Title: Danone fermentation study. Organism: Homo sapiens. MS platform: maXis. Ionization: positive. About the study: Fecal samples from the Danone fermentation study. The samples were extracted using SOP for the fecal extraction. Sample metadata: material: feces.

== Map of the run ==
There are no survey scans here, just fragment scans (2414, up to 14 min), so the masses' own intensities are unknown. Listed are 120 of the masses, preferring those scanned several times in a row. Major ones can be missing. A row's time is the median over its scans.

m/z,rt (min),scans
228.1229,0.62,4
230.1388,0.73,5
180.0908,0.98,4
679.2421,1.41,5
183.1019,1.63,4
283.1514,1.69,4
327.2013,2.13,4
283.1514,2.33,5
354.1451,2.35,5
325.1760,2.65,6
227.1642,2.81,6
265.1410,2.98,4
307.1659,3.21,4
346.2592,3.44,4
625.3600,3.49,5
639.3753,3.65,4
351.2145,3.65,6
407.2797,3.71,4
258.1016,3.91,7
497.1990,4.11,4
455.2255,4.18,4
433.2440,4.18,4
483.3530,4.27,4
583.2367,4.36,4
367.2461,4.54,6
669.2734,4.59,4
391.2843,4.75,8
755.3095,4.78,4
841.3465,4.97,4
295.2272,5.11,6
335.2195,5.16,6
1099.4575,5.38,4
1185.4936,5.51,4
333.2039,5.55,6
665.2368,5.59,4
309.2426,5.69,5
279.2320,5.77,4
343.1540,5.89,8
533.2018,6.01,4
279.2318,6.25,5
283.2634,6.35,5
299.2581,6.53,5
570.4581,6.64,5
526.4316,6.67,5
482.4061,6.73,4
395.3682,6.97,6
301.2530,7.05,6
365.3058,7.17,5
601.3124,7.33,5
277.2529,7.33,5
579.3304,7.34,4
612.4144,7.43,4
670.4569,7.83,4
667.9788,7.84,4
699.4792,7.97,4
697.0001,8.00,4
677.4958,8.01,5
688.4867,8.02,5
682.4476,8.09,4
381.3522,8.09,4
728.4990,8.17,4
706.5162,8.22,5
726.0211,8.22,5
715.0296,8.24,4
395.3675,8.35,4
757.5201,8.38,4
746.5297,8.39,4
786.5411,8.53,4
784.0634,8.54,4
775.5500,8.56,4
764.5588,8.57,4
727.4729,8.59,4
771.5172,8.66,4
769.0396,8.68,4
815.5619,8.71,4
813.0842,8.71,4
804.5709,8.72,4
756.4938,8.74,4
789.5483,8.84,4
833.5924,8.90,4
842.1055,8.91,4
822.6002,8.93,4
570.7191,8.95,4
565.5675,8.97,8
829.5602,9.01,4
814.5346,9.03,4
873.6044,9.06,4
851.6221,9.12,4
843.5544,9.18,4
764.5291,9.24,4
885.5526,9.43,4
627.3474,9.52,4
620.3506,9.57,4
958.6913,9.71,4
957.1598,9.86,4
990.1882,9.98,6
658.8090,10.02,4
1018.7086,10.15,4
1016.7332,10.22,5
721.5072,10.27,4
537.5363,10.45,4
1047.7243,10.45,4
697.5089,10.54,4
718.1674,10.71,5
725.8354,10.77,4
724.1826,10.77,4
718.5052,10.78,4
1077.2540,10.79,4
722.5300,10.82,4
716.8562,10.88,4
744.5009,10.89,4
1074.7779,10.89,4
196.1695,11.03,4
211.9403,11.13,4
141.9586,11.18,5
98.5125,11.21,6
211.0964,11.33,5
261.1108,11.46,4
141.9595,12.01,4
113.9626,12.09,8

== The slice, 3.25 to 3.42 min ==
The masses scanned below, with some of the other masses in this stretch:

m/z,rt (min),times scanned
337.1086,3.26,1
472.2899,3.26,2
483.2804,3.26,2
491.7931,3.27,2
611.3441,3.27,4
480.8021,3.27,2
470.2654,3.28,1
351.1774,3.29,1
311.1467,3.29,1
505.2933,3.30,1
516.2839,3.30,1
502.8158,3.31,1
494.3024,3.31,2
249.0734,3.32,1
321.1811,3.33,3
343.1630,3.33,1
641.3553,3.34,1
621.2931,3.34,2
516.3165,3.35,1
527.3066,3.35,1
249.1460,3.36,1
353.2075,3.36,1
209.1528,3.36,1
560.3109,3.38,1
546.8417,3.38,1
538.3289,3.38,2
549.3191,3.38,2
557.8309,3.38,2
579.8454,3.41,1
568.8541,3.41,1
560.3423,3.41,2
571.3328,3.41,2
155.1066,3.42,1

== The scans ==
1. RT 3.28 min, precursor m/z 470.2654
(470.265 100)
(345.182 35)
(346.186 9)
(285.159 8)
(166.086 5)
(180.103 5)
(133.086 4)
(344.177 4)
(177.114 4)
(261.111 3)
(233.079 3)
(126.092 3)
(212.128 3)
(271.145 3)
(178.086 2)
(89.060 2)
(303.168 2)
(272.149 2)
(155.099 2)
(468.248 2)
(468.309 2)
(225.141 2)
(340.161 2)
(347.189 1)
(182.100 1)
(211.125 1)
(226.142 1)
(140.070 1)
Best ion formula, uncertain: C26H36N3O5+. Possibly formed in the source.
Peak formulas, by exact mass: m/z 126.092 C7H12NO+; m/z 166.086 C9H12NO2+; m/z 178.086 C10H12NO2+; m/z 212.128 C11H18NO3+; m/z 271.145 C16H19N2O2+ (C10H17NO3 lost); m/z 272.149 C13H22NO5+ (C13H14N2 lost); m/z 285.159 C17H21N2O2+ (C9H15NO3 lost); m/z 344.177 C24H24O2+•; m/z 345.182 C19H25N2O4+ (C7H11NO lost); m/z 470.265 C26H36N3O5+ (precursor)

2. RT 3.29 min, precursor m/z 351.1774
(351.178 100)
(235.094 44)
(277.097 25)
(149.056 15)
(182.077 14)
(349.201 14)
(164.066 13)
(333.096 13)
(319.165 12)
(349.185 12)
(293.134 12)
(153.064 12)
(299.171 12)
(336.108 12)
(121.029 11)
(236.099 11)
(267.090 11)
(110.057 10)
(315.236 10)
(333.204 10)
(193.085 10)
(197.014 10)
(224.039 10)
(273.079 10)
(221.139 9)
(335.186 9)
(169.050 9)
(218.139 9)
Best ion formula, uncertain: C17H28NaO6+. A better scan would help confirm this.

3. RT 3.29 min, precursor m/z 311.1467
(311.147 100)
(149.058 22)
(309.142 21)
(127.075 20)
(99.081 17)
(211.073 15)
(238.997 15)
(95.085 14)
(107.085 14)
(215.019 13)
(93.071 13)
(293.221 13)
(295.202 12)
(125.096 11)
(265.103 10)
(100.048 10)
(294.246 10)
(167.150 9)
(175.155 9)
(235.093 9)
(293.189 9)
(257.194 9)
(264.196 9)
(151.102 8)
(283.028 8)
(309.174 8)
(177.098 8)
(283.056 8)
Best ion formula, uncertain: C14H24NaO6+.

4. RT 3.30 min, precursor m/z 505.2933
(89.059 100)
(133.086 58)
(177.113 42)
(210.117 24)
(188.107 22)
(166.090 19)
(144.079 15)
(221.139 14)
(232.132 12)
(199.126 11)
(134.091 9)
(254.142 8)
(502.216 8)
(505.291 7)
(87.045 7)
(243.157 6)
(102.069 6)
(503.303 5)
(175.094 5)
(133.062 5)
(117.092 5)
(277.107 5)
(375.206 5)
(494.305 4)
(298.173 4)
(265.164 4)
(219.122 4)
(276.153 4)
Fragments with one fitting formula: 133.086 C6H13O3+, 89.059 C4H9O2+, 87.045 C4H7O2+.

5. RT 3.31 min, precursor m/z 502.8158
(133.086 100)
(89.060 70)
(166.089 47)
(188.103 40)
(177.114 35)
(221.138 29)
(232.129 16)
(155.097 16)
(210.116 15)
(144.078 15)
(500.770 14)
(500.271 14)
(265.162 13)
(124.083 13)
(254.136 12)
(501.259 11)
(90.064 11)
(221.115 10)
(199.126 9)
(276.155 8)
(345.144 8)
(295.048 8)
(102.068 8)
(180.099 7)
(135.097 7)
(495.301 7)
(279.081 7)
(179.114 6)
Fragments with one fitting formula: 133.086 C6H13O3+, 89.060 C4H9O2+.

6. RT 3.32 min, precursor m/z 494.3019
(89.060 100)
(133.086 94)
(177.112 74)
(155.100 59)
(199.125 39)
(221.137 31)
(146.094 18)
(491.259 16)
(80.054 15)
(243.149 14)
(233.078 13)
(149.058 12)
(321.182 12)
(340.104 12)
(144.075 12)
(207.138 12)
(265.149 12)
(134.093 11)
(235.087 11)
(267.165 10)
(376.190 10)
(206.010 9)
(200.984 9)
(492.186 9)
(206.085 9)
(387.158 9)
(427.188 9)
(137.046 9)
Fragments with one fitting formula: 137.046 C5H5N4O+, 133.086 C6H13O3+, 89.060 C4H9O2+.

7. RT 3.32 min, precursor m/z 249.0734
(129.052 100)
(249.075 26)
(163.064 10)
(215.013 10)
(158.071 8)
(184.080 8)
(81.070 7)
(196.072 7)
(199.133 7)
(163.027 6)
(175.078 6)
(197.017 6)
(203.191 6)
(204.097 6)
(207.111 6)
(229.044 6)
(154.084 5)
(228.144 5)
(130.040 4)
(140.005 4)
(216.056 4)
Best ion formula, uncertain: C11H14NaO5+. Another ion of the same compound would help confirm this.
Peak formulas, by exact mass: m/z 81.070 C6H9+ (C5H5NaO5 lost); m/z 129.052 C4H10NaO3+ (C7H4O2 lost); m/z 249.075 C11H14NaO5+ (precursor)

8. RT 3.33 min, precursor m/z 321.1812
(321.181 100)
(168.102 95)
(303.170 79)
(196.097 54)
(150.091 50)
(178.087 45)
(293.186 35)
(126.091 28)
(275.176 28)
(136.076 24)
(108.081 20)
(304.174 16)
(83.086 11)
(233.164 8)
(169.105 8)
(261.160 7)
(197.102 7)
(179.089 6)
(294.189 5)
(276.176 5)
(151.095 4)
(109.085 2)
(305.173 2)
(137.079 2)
Ion formula C17H25N2O4+; adduct and structure open.
Peak formulas, by exact mass: m/z 83.086 C6H11+; m/z 108.081 C7H10N+; m/z 126.091 C7H12NO+ (C10H13NO3 lost); m/z 136.076 C8H10NO+ (C9H15NO3 lost); m/z 150.091 C9H12NO+ (C8H13NO3 lost); m/z 168.102 C9H14NO2+ (C8H11NO2 lost); m/z 178.087 C10H12NO2+ (C7H13NO2 lost); m/z 196.097 C10H14NO3+ (C7H11NO lost); m/z 233.164 C14H21N2O+ (C3H4O3 lost); m/z 261.160 C15H21N2O2+ (C2H4O2 lost); m/z 275.176 C16H23N2O2+ (CH2O2 lost); m/z 293.186 C16H25N2O3+ (CO lost); m/z 303.170 C17H23N2O3+ (H2O lost); m/z 321.181 C17H25N2O4+ (precursor)

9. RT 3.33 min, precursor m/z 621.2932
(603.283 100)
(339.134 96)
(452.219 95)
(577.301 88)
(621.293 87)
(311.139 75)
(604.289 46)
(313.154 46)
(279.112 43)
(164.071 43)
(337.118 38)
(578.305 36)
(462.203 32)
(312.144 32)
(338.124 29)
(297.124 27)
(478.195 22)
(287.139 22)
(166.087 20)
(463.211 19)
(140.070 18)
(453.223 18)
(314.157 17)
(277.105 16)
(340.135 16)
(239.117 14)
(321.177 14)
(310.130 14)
Likely formula C33H40N4O8 ([M+H]+, ion C33H41N4O8+). Class: Tetrapyrroles and derivatives.
Peak formulas, by exact mass: m/z 140.070 C5H8N4O+•; m/z 164.071 C9H10NO2+; m/z 166.087 C9H12NO2+; m/z 239.117 C15H15N2O+; m/z 277.105 C10H17N2O7+; m/z 279.112 C17H15N2O2+; m/z 287.139 C16H19N2O3+; m/z 297.124 C17H17N2O3+; m/z 310.130 C15H20NO6+; m/z 311.139 C18H19N2O3+; m/z 313.154 C18H21N2O3+; m/z 321.177 C12H25N4O6+; m/z 337.118 C19H17N2O4+; m/z 338.124 C16H20NO7+; m/z 339.134 C19H19N2O4+; m/z 452.219 C25H30N3O5+ (C8H11NO3 lost); m/z 462.203 C26H28N3O5+ (C7H13NO3 lost); m/z 463.211 C28H31O6+ (C5H10N4O2 lost); m/z 577.301 C32H41N4O6+ (CO2 lost); m/z 603.283 C33H39N4O7+ (H2O lost); m/z 621.293 C33H41N4O8+ (precursor)

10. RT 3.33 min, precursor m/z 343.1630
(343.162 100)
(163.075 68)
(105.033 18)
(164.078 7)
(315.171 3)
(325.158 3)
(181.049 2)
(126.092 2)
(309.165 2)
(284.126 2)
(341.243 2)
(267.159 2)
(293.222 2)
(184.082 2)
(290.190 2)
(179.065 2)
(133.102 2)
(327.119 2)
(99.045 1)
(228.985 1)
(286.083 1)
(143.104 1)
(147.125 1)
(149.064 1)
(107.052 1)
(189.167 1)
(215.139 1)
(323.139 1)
Best ion formula, uncertain: C17H24N2NaO4+. A better scan would help confirm this.
Peak formulas, by exact mass: m/z 105.033 C7H5O+; m/z 163.075 C10H11O2+ (C7H13N2NaO2 lost); m/z 343.162 C17H24N2NaO4+ (precursor)

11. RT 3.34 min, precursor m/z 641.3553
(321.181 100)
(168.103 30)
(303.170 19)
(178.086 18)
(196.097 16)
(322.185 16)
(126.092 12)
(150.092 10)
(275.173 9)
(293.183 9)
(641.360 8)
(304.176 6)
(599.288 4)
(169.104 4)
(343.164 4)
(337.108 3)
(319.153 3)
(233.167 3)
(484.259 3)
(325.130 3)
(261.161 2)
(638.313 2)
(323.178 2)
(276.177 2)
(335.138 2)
Likely formula C17H24N2O4 ([2M+H]+, ion C34H49N4O8+). Another ion of the same compound would help confirm this.
Peak formulas, by exact mass: m/z 126.092 C7H12NO+; m/z 150.092 C9H12NO+; m/z 168.103 C9H14NO2+; m/z 178.086 C10H12NO2+; m/z 196.097 C10H14NO3+; m/z 303.170 C17H23N2O3+; m/z 321.181 C17H25N2O4+; m/z 641.360 C34H49N4O8+ (precursor)

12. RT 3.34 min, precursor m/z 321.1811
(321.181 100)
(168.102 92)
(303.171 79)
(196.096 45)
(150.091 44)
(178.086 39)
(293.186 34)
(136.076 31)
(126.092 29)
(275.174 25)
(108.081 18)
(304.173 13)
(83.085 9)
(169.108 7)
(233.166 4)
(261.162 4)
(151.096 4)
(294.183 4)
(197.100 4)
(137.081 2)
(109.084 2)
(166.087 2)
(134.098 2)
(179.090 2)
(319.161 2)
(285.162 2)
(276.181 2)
Appears at about the same time as scan 11, and together they fit one molecule, C17H24N2O4, as [2M+H]+ there and [M+H]+ here. So this ion is probably C17H25N2O4+.
Peak formulas, by exact mass: m/z 83.085 C6H11+; m/z 108.081 C7H10N+; m/z 126.092 C7H12NO+ (C10H13NO3 lost); m/z 136.076 C8H10NO+ (C9H15NO3 lost); m/z 150.091 C9H12NO+ (C8H13NO3 lost); m/z 168.102 C9H14NO2+ (C8H11NO2 lost); m/z 178.086 C10H12NO2+ (C7H13NO2 lost); m/z 196.096 C10H14NO3+ (C7H11NO lost); m/z 233.166 C14H21N2O+ (C3H4O3 lost); m/z 293.186 C16H25N2O3+ (CO lost); m/z 303.171 C17H23N2O3+ (H2O lost); m/z 321.181 C17H25N2O4+ (precursor)

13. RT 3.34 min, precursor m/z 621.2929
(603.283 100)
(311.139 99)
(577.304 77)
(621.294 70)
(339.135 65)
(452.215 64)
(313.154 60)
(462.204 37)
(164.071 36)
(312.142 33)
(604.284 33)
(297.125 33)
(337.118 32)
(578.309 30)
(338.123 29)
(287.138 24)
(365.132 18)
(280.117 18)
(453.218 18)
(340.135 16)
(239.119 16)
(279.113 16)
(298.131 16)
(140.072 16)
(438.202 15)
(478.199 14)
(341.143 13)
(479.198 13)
Likely formula C33H40N4O8 ([M+H]+, ion C33H41N4O8+).
Peak formulas, by exact mass: m/z 164.071 C9H10NO2+; m/z 279.113 C17H15N2O2+; m/z 287.138 C16H19N2O3+; m/z 297.125 C17H17N2O3+; m/z 311.139 C18H19N2O3+; m/z 313.154 C18H21N2O3+; m/z 337.118 C19H17N2O4+; m/z 338.123 C16H20NO7+; m/z 339.135 C19H19N2O4+; m/z 340.135 C23H18NO2+; m/z 341.143 C23H19NO2+•; m/z 438.202 C24H28N3O5+ (C9H13NO3 lost); m/z 452.215 C22H32N2O8+•; m/z 462.204 C26H28N3O5+ (C7H13NO3 lost); m/z 479.198 C30H27N2O4+; m/z 577.304 C32H41N4O6+ (CO2 lost); m/z 603.283 C33H39N4O7+ (H2O lost); m/z 621.294 C33H41N4O8+ (precursor)

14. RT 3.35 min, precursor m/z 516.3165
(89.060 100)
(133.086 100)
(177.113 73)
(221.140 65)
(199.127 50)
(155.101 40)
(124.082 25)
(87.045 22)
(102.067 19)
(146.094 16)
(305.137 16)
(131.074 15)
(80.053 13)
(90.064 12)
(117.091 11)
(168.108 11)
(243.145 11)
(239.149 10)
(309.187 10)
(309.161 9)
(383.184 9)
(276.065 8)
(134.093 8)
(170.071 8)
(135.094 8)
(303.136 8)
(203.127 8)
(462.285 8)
Best ion formula, uncertain: C26H46NO9+. A better scan would help confirm this.
Peak formulas, by exact mass: m/z 87.045 C4H7O2+; m/z 89.060 C4H9O2+; m/z 117.091 C6H13O2+; m/z 133.086 C6H13O3+; m/z 177.113 C8H17O4+; m/z 203.127 C10H19O4+; m/z 239.149 C10H23O6+; m/z 462.285 C26H40NO6+ (3 H2O lost)

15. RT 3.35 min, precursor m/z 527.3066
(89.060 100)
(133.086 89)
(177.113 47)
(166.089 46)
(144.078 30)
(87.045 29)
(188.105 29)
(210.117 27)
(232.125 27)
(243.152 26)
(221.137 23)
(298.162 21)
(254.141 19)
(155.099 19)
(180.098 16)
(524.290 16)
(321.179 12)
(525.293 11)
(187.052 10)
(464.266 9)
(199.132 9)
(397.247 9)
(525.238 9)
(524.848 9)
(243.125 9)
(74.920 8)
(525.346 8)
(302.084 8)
Best ion formula, uncertain: C24H47O12+. A better scan would help confirm this.
Peak formulas, by exact mass: m/z 87.045 C4H7O2+; m/z 89.060 C4H9O2+; m/z 133.086 C6H13O3+; m/z 232.125 C18H16+•

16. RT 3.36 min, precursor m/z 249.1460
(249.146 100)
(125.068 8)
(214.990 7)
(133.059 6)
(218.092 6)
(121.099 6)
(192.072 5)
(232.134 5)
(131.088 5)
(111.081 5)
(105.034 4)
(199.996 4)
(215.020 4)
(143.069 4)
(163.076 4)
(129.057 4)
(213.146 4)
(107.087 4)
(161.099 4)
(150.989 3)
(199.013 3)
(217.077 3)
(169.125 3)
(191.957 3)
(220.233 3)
Best ion formula, uncertain: C13H22NaO3+.

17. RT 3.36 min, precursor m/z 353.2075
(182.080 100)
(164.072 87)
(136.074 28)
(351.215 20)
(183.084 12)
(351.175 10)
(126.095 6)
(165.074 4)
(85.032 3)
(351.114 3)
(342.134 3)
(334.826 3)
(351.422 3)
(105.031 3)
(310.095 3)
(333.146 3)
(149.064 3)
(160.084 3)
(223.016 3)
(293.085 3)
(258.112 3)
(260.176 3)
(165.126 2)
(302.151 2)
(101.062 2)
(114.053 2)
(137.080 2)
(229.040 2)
Best ion formula, uncertain: C18H29N2O5+. A better scan would help confirm this.

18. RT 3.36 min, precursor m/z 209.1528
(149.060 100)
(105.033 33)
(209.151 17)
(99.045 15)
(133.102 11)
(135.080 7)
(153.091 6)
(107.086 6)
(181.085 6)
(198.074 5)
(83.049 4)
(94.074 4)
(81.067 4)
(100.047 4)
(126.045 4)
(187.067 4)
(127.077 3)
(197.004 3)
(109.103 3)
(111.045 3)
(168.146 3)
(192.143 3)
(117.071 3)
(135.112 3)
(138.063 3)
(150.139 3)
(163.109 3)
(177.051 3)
Ion formula C13H21O2+; adduct and structure open. A better scan would help confirm this. Some main peaks are unassigned, so the spectrum may be mixed.

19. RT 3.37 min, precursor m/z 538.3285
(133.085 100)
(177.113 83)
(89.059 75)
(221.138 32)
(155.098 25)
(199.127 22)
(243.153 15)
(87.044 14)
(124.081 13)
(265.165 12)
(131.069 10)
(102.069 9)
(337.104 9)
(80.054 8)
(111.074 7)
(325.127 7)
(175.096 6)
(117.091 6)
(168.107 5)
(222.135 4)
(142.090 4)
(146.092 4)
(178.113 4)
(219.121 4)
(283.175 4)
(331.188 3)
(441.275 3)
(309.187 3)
Fragments with one fitting formula: 117.091 C6H13O2+, 89.059 C4H9O2+, 87.044 C4H7O2+.

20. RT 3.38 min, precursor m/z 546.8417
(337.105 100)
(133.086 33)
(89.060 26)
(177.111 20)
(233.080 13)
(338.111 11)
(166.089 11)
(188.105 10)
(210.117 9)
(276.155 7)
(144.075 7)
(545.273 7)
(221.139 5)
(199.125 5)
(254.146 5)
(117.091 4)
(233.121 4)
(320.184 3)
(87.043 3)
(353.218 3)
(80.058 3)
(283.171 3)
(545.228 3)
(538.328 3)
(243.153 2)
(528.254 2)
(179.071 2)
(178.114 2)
Fragments with one fitting formula: 133.086 C6H13O3+, 89.060 C4H9O2+.

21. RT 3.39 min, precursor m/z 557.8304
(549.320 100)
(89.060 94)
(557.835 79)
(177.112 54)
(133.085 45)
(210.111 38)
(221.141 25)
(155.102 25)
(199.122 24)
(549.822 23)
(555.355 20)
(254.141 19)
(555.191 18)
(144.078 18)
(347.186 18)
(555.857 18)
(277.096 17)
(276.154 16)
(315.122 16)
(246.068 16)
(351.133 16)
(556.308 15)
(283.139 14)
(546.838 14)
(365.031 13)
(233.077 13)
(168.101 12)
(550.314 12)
Fragments with one fitting formula: 89.060 C4H9O2+.

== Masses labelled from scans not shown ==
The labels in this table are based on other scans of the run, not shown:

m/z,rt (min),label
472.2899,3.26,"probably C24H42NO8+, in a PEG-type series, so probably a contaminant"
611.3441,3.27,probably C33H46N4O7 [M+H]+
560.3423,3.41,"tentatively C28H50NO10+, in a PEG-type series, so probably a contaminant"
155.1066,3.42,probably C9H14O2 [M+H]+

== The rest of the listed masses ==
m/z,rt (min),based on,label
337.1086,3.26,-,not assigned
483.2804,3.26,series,"likely a PEG-type polymer or detergent, one of a series with steps of C2H4O"
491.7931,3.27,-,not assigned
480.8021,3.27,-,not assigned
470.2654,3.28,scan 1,tentatively C26H36N3O5+
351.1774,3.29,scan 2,tentatively C17H28NaO6+
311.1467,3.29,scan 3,tentatively C14H24NaO6+
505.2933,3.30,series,"likely a PEG-type polymer or detergent, one of a series with steps of C2H4O"
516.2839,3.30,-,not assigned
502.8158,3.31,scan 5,not assigned
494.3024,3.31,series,"likely a PEG-type polymer or detergent, one of a series with steps of C2H4O"
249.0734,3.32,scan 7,tentatively C11H14NaO5+
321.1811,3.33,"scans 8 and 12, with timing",probably [M+H]+ of the molecule that gives 641.3553 (C17H24N2O4)
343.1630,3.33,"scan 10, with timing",probably [M+Na]+ of the molecule that gives 641.3553 (C17H24N2O4)
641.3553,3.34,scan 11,probably C17H24N2O4 [2M+H]+
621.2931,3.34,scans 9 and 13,probably C33H40N4O8 [M+H]+
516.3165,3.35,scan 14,"tentatively C26H46NO9+, in a PEG-type series, so probably a contaminant"
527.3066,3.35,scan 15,"tentatively C24H47O12+, in a PEG-type series, so probably a contaminant"
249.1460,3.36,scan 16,tentatively C13H22NaO3+
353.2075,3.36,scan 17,tentatively C18H29N2O5+
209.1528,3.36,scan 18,probably C13H21O2+ (the spectrum may be mixed)
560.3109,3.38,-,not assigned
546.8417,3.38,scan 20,not assigned
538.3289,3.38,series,"likely a PEG-type polymer or detergent, one of a series with steps of C2H4O"
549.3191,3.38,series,"likely a PEG-type polymer or detergent, one of a series with steps of C2H4O"
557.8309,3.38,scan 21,not assigned
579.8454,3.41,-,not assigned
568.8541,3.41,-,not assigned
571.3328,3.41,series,"likely a PEG-type polymer or detergent, one of a series with steps of C2H4O"

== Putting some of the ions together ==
- At 3.34 min, 3 masses probably come from one molecule, C17H24N2O4: 641.3553 [2M+H]+, 321.1811 [M+H]+ and 343.1630 [M+Na]+.